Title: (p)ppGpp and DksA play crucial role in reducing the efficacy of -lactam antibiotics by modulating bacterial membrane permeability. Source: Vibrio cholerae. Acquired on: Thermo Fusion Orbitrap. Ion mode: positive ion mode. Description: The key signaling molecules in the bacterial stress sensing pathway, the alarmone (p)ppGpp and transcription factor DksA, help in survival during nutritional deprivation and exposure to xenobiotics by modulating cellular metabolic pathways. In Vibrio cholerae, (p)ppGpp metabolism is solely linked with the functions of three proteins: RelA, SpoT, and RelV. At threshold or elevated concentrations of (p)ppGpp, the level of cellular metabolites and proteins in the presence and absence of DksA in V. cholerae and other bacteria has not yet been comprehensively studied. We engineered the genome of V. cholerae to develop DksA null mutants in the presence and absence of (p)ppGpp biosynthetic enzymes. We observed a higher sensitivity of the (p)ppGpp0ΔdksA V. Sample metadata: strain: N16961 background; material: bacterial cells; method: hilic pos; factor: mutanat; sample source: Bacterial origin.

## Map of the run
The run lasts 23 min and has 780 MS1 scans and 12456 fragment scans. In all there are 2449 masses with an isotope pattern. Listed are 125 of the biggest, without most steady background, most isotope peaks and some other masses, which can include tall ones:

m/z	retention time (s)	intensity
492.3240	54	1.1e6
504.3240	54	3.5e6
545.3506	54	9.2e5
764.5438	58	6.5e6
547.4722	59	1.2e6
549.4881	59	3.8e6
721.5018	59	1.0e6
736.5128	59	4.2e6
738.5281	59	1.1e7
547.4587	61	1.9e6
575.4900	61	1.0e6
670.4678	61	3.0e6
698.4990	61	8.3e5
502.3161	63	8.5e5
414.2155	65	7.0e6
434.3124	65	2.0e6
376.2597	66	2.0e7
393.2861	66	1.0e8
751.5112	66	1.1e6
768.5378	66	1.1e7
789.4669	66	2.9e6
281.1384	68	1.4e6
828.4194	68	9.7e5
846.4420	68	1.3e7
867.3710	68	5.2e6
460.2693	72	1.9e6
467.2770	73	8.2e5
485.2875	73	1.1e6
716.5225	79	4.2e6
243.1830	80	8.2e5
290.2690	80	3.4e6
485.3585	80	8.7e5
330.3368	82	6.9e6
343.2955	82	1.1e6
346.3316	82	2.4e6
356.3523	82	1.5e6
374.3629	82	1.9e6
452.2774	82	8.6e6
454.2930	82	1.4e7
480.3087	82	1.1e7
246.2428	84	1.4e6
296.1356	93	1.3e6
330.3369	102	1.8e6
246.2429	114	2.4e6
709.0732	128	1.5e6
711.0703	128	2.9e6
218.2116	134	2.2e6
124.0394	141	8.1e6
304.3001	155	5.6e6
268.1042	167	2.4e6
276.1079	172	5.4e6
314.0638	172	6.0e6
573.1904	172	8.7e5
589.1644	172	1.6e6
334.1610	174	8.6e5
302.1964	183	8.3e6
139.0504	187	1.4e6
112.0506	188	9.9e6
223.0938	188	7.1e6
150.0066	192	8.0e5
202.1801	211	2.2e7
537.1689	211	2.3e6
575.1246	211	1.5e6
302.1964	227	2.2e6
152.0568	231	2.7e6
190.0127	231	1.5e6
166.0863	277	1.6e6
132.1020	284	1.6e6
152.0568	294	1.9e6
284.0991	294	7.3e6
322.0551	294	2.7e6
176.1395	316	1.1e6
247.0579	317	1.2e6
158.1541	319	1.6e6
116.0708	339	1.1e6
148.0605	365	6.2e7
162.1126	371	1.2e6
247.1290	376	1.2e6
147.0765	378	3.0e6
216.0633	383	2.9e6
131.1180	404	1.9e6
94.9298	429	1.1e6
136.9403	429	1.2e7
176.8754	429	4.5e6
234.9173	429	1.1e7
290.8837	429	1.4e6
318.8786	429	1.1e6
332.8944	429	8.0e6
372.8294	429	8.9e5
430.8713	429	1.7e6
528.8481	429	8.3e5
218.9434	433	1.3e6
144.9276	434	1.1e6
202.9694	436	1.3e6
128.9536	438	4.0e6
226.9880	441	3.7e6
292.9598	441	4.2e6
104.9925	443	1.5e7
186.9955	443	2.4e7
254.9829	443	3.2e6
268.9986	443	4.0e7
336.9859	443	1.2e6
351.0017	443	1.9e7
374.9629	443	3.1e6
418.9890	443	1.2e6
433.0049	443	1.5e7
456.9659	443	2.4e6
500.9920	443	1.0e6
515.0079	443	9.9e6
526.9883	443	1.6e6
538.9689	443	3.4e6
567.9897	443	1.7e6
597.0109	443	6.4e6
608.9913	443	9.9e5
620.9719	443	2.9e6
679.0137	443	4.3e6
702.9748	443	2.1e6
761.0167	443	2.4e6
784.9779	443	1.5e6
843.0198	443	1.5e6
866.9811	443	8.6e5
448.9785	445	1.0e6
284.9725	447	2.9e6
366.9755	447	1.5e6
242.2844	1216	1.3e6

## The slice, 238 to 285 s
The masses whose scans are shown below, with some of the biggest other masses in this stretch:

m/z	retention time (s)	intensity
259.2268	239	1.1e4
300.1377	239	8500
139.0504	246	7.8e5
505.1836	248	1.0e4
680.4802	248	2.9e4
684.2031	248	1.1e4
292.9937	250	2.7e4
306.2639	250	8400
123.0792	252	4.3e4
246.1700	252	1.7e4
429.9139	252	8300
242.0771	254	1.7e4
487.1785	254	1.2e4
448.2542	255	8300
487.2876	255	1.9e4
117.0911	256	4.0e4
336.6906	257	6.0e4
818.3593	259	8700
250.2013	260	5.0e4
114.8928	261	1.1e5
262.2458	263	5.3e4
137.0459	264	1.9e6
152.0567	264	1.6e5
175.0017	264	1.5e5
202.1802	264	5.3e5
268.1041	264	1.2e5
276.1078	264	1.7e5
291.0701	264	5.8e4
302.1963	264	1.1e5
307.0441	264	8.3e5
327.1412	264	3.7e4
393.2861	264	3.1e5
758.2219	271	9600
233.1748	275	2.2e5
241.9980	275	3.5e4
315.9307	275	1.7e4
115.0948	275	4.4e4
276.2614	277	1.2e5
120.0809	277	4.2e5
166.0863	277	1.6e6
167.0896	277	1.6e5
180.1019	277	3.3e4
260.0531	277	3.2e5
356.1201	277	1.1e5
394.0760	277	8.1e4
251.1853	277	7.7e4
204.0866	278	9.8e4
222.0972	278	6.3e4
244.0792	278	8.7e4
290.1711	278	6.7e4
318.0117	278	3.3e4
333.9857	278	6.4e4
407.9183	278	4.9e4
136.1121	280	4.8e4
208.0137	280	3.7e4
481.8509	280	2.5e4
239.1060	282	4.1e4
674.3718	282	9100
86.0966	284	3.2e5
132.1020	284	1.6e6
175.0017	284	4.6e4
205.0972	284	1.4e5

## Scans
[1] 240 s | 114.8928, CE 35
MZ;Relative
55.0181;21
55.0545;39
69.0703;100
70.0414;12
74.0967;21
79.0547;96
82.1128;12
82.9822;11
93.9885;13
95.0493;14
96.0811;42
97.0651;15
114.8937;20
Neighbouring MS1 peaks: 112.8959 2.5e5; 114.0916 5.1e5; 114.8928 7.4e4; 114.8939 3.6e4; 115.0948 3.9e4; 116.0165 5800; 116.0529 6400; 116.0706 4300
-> Unassigned. The spectrum may be mixed.

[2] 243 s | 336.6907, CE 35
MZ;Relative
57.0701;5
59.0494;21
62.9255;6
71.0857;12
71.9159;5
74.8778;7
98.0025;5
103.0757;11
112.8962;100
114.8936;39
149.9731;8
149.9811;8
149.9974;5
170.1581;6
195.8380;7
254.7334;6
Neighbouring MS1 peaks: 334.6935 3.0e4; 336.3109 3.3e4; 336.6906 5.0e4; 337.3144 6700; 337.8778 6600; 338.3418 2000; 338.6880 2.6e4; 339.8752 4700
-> Likely inorganic or metal-containing ion. Estimated probability 0.80.

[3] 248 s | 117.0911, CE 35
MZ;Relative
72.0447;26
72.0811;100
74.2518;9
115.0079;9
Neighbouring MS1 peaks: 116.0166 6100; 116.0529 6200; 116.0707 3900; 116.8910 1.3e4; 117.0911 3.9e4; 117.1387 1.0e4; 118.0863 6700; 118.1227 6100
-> Likely formula C6H12O2 ([M+H]+, ion C6H13O2+). Some main peaks are unassigned, so the spectrum may be mixed.

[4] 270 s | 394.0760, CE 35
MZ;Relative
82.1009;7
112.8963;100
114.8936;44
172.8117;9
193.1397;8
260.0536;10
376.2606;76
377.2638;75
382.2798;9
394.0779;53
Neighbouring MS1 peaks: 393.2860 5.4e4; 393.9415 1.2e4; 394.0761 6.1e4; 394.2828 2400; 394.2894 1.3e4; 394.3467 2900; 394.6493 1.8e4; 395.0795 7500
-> Composition C13H17KN5O7+; not identified further. This ion alone may not settle the call. Some main peaks are unassigned, so the spectrum may be mixed.

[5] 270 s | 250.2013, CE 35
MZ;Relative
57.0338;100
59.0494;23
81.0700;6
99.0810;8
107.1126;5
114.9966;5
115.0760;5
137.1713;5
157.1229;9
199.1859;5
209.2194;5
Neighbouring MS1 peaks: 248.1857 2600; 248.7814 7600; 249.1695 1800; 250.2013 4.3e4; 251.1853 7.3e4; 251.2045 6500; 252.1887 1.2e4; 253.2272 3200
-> Tentative composition C12H28NO4+. Estimated probability 0.67.
Peak formulas, by exact mass:
  57.0338: C3H5O+
  59.0494: C3H7O+
  81.0700: C6H9+
  99.0810: C6H11O+
  115.0760: C6H11O2+
  157.1229: C9H17O2+
Possible structures for C12H24O4 [M+NH4]+ (probability):
  31% C=CCOCC(C)OCC(C)OCC(C)O
  5% 2-[2-(2-prop-2-enoxypropoxy)propoxy]propan-1-ol, C=CCOC(C)COC(C)COC(C)CO
  64% not listed

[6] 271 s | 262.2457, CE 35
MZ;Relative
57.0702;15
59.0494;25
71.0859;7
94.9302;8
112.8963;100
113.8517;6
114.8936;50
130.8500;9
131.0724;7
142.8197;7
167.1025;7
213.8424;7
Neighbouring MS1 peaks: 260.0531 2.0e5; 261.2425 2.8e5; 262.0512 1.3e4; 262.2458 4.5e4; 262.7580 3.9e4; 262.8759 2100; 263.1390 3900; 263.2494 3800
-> Composition C15H33O3+; not identified further. The selected precursor is its M+1 isotope peak. The spectrum may be mixed.

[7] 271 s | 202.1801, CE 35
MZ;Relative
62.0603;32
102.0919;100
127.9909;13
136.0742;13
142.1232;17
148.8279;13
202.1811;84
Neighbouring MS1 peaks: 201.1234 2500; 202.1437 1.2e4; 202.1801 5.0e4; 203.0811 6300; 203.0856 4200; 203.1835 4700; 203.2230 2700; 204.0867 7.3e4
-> [M+H]+ of C11H23NO2, probably 4-Hydroxy-1-(2-hydroxyethyl)-2,2,6,6-tetramethylpiperidine, CC1(C)CC(O)CC(C)(C)N1CCO. Estimated probability 0.79.
Peak formulas, by exact mass:
  62.0603: C2H8NO+
  102.0919: C5H12NO+
  142.1232: C8H16NO+ loss of C3H8O
  202.1811: precursor
Possible structures for C11H23NO2 [M+H]+ (probability):
  79% 4-Hydroxy-1-(2-hydroxyethyl)-2,2,6,6-tetramethylpiperidine, CC1(C)CC(O)CC(C)(C)N1CCO
  21% not listed

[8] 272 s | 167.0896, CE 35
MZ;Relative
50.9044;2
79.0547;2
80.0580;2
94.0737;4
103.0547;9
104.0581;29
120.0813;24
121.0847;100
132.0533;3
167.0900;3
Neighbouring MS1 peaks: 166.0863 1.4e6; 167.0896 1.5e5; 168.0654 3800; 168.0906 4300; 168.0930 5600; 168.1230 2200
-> Composition C9H12NO2+; not identified further. The selected precursor is its M+1 isotope peak.

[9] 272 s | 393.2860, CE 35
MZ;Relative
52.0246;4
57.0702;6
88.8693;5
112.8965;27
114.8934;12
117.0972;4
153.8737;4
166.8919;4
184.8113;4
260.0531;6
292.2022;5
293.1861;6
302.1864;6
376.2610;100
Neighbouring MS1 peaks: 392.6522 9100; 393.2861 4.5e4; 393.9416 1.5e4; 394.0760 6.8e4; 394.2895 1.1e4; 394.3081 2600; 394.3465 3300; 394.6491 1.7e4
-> [M+NH4]+ of C21H33N3O3; best candidate, uncertain: CC(C)(C)C(=O)Nc1cc(NC(=O)C(C)(C)C)cc(NC(=O)C(C)(C)C)c1. Estimated probability 0.55. Likely class: Benzene and substituted derivatives. A better scan would help confirm this.
Peak formulas, by exact mass:
  57.0702: C4H9+
  292.2022: C16H26N3O2+
  376.2610: C21H34N3O3+ loss of NH3
Possible structures for C21H33N3O3 [M+NH4]+ (probability):
  55% CC(C)(C)C(=O)Nc1cc(NC(=O)C(C)(C)C)cc(NC(=O)C(C)(C)C)c1
  45% not listed

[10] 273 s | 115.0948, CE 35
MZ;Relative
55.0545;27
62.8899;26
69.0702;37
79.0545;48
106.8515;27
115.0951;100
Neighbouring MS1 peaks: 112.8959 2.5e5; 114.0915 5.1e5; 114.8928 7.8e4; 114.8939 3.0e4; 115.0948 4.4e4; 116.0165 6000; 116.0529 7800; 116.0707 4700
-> Composition C6H12NO+; not identified further. The selected precursor is its M+1 isotope peak. Estimated probability 0.98. The spectrum may be mixed.

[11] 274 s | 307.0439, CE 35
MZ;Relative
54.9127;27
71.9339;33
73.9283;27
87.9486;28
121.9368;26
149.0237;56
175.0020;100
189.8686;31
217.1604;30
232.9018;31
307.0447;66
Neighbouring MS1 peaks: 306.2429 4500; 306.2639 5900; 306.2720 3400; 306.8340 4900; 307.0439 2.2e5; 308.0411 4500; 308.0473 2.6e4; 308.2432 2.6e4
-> Composition C10H12KN4O5+; not identified further. This ion alone may not settle the call. Some main peaks are unassigned, so the spectrum may be mixed.

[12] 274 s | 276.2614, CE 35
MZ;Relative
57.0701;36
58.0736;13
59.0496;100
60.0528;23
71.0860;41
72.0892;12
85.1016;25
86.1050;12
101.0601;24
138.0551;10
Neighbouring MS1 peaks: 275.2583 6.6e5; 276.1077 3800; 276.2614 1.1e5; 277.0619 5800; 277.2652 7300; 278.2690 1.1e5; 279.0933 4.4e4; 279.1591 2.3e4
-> Likely formula C16H34O3 ([M+H]+, ion C16H35O3+). The selected precursor is its M+1 isotope peak. Estimated probability 0.91.

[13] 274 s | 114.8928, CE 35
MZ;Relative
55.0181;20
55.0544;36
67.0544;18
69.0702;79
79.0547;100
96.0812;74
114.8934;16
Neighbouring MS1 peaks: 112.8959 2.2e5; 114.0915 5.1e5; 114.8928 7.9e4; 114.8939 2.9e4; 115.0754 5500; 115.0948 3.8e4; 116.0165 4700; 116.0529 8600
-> No annotation. The spectrum may be mixed.

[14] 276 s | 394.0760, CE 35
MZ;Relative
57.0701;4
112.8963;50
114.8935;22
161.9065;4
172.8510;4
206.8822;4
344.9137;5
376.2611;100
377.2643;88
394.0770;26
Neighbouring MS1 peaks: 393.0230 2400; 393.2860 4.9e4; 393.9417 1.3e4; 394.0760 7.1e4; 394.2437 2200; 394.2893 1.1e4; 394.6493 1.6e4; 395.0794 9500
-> Composition C13H17KN5O7+; not identified further. This ion alone may not settle the call. Some main peaks are unassigned, so the spectrum may be mixed.

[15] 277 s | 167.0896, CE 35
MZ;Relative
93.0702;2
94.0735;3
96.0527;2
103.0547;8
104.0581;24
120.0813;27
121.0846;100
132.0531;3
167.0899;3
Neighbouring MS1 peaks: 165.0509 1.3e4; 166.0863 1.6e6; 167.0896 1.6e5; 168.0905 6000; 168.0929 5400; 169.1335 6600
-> Composition C9H12NO2+; not identified further. The selected precursor is its M+1 isotope peak.

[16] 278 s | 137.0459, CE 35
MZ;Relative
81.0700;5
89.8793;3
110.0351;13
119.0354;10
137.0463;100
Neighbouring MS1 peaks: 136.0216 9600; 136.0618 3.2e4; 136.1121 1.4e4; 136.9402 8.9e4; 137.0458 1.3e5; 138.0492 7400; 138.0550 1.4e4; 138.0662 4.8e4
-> Tentatively Allopurinol, Oc1ncnc2n[nH]cc12 or a related isomer (C5H4N4O, [M+H]+). Estimated probability 0.53.
Peak formulas, by exact mass:
  110.0351: C4H4N3O+ loss of HCN
  119.0354: C5H3N4+ loss of H2O
  137.0463: precursor
Possible structures for C5H4N4O [M+H]+ (probability):
  22% Allopurinol, Oc1ncnc2n[nH]cc12
  15% Hypoxanthine, Oc1ncnc2nc[nH]c12
  63% not listed

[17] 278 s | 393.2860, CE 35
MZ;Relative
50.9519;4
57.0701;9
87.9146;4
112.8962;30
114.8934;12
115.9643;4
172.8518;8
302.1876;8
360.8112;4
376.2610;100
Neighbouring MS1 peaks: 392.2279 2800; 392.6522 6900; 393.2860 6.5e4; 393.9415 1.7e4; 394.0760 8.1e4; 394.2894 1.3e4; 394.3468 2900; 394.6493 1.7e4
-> [M+NH4]+ of C21H33N3O3; best candidate, uncertain: CC(C)(C)C(=O)Nc1cc(NC(=O)C(C)(C)C)cc(NC(=O)C(C)(C)C)c1. Estimated probability 0.55. Likely class: Benzene and substituted derivatives. A better scan would help confirm this.
Peak formulas, by exact mass:
  57.0701: C4H9+
  376.2610: C21H34N3O3+ loss of NH3
Possible structures for C21H33N3O3 [M+NH4]+ (probability):
  55% CC(C)(C)C(=O)Nc1cc(NC(=O)C(C)(C)C)cc(NC(=O)C(C)(C)C)c1
  45% not listed

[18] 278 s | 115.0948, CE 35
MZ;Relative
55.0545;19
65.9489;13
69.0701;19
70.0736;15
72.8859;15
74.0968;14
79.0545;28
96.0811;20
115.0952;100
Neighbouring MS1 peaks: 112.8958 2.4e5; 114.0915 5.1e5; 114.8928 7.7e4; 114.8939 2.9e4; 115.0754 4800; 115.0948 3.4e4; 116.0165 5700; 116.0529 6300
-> [M+H]+ of C6H11NO; best candidate, uncertain: Caprolactam, OC1=NCCCCC1. The selected precursor is its M+1 isotope peak. Estimated probability 0.68. The spectrum may be mixed.

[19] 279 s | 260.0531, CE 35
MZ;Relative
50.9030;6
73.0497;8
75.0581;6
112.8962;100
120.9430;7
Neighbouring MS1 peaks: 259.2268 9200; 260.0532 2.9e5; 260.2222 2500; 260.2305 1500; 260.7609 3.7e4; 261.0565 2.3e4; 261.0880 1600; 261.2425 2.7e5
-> Composition C8H15KNO6+; not identified further. This ion alone may not settle the call. Some main peaks are unassigned, so the spectrum may be mixed.

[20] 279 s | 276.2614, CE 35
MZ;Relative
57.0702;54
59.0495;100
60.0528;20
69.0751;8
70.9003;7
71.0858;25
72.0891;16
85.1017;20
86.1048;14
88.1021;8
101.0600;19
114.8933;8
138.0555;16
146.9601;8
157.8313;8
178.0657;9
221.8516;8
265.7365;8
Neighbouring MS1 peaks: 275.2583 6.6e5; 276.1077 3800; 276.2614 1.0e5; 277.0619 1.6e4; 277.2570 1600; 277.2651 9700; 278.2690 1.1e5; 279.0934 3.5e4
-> Likely formula C16H34O3 ([M+H]+, ion C16H35O3+). The selected precursor is its M+1 isotope peak. Estimated probability 0.90.

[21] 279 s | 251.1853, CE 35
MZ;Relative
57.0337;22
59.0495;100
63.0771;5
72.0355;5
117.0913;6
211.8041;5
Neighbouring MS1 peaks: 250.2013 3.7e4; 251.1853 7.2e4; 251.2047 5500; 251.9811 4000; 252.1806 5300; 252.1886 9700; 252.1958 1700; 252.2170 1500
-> Tentatively Tetrapropylene glycol, CC(O)COC(C)COC(C)COC(C)CO or a related isomer (C12H26O5, [M+H]+). Estimated probability 0.51. Likely class: Organooxygen compounds.
Peak formulas, by exact mass:
  57.0337: C3H5O+
  59.0495: C3H7O+
  117.0913: C6H13O2+
Possible structures for C12H26O5 [M+H]+ (probability):
  38% Tetrapropylene glycol, CC(O)COC(C)COC(C)COC(C)CO
  7% CC(O)COCC(C)OC(C)COCC(C)O
  6% 1-[2-[2-(2-hydroxypropoxy)propoxy]propoxy]propan-2-ol, CC(O)COCC(C)OCC(C)OCC(C)O
  4% 3-[3-[3-(3-hydroxypropoxy)propoxy]propoxy]propan-1-ol, OCCCOCCCOCCCOCCCO
  45% not listed

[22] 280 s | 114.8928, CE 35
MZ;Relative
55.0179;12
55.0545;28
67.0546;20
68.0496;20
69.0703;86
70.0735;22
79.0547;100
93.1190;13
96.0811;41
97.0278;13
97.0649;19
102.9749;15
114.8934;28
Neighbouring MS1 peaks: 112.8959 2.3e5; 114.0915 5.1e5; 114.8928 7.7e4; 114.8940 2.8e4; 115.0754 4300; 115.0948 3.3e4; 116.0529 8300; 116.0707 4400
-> Unknown.

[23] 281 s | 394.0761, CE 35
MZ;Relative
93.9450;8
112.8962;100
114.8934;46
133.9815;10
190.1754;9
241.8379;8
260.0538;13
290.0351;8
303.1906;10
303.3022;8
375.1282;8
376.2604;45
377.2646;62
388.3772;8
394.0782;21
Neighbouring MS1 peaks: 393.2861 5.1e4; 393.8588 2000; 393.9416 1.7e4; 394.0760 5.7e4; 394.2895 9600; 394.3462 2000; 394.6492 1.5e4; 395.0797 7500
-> Composition C13H17KN5O7+; not identified further. This ion alone may not settle the call. Some main peaks are unassigned, so the spectrum may be mixed.

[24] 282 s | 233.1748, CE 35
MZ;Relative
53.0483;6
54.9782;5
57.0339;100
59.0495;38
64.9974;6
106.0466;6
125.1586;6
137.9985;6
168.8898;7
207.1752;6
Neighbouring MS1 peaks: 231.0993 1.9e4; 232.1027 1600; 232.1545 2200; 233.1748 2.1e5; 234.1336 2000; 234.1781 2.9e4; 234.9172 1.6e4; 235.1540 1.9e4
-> Tentative composition C12H25O4+. Estimated probability 0.79.
Peak formulas, by exact mass:
  57.0339: C3H5O+
  59.0495: C3H7O+

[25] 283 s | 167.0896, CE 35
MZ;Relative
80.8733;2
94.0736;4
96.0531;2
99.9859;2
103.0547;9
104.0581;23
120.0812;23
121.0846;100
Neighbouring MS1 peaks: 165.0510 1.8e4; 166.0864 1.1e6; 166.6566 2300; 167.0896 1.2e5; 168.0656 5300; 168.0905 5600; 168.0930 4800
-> Composition C9H12NO2+; not identified further. The selected precursor is its M+1 isotope peak.

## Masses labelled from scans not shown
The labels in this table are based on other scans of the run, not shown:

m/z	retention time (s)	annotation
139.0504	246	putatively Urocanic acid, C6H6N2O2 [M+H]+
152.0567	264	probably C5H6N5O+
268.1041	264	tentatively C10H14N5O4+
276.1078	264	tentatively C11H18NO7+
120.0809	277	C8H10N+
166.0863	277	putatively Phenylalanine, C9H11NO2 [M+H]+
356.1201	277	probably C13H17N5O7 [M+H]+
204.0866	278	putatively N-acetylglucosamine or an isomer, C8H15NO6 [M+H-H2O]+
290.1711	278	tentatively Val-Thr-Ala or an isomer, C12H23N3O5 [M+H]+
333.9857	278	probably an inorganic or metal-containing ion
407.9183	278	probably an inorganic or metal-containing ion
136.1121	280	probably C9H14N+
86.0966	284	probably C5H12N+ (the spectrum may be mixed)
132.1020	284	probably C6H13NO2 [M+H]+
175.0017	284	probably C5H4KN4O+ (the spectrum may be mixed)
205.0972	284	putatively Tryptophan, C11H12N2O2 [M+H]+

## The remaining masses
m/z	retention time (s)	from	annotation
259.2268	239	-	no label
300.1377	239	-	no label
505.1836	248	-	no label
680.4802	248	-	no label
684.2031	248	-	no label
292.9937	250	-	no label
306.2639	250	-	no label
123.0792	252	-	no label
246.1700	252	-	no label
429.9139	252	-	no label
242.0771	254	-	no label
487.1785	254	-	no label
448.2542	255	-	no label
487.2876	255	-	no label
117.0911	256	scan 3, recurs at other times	probably C6H12O2 [M+H]+ (the spectrum may be mixed) (perhaps background, or a peak's tail)
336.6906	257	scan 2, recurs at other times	probably an inorganic or metal-containing ion (perhaps background, or a peak's tail)
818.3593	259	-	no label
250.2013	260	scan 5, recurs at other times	tentatively C12H28NO4+ (perhaps background, or a peak's tail)
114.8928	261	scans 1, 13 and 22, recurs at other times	no label (perhaps background, or a peak's tail)
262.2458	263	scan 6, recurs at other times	perhaps an isotope peak of C15H33O3+ (perhaps background, or a peak's tail)
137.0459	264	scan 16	tentatively Allopurinol or an isomer, C5H4N4O [M+H]+
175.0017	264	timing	probably [M+K]+ of the molecule that gives 137.0459 (tentatively Allopurinol or an isomer)
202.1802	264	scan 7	likely 4-Hydroxy-1-(2-hydroxyethyl)-2,2,6,6-tetramethylpiperidine, C11H23NO2 [M+H]+, usually a lab contaminant
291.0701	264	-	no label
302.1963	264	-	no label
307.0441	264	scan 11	probably C10H12KN4O5+ (the spectrum may be mixed)
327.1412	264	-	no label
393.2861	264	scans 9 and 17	tentatively CC(C)(C)C(=O)Nc1cc(NC(=O)C(C)(C)C)cc(NC(=O)C(C)(C)C)c1, C21H33N3O3 [M+NH4]+, usually a lab contaminant
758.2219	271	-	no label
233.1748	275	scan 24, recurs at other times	tentatively C12H25O4+ (perhaps background, or a peak's tail)
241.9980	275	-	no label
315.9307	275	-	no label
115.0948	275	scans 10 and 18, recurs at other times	perhaps an isotope peak of C6H12NO+ (perhaps background, or a peak's tail)
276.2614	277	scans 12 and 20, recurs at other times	perhaps an isotope peak of C16H35O3+ (perhaps background, or a peak's tail)
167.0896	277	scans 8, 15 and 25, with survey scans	probably an isotope peak of 166.0863
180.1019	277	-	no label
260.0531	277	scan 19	probably C8H15KNO6+ (the spectrum may be mixed), which with 244.0792 fits [M+K]+ of C8H15NO6
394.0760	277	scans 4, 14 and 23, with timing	probably [M+K]+ of the molecule that gives 356.1201 (C13H17N5O7)
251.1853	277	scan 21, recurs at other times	tentatively Tetrapropylene glycol or an isomer, C12H26O5 [M+H]+, usually a lab contaminant (perhaps background, or a peak's tail)
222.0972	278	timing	probably [M+H]+ of the molecule that gives 204.0866 (putatively N-acetylglucosamine or an isomer)
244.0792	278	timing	probably [M+Na]+ of the molecule that gives 260.0531 (C8H15NO6)
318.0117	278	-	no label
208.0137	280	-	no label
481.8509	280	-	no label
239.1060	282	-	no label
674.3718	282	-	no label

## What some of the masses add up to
- At 264 s, 2 masses probably come from one molecule, tentatively Allopurinol or an isomer (C5H4N4O): 137.0459 [M+H]+ and 175.0017 [M+K]+.
- At 277 s, 2 masses probably come from one molecule, C13H17N5O7: 356.1201 [M+H]+ and 394.0760 [M+K]+.
- At 277 s, 2 masses probably come from one molecule, C8H15NO6: 260.0531 [M+K]+ and 244.0792 [M+Na]+.
- At 278 s, 2 masses probably come from one molecule, putatively N-acetylglucosamine or an isomer (C8H15NO6): 204.0866 [M+H-H2O]+ and 222.0972 [M+H]+.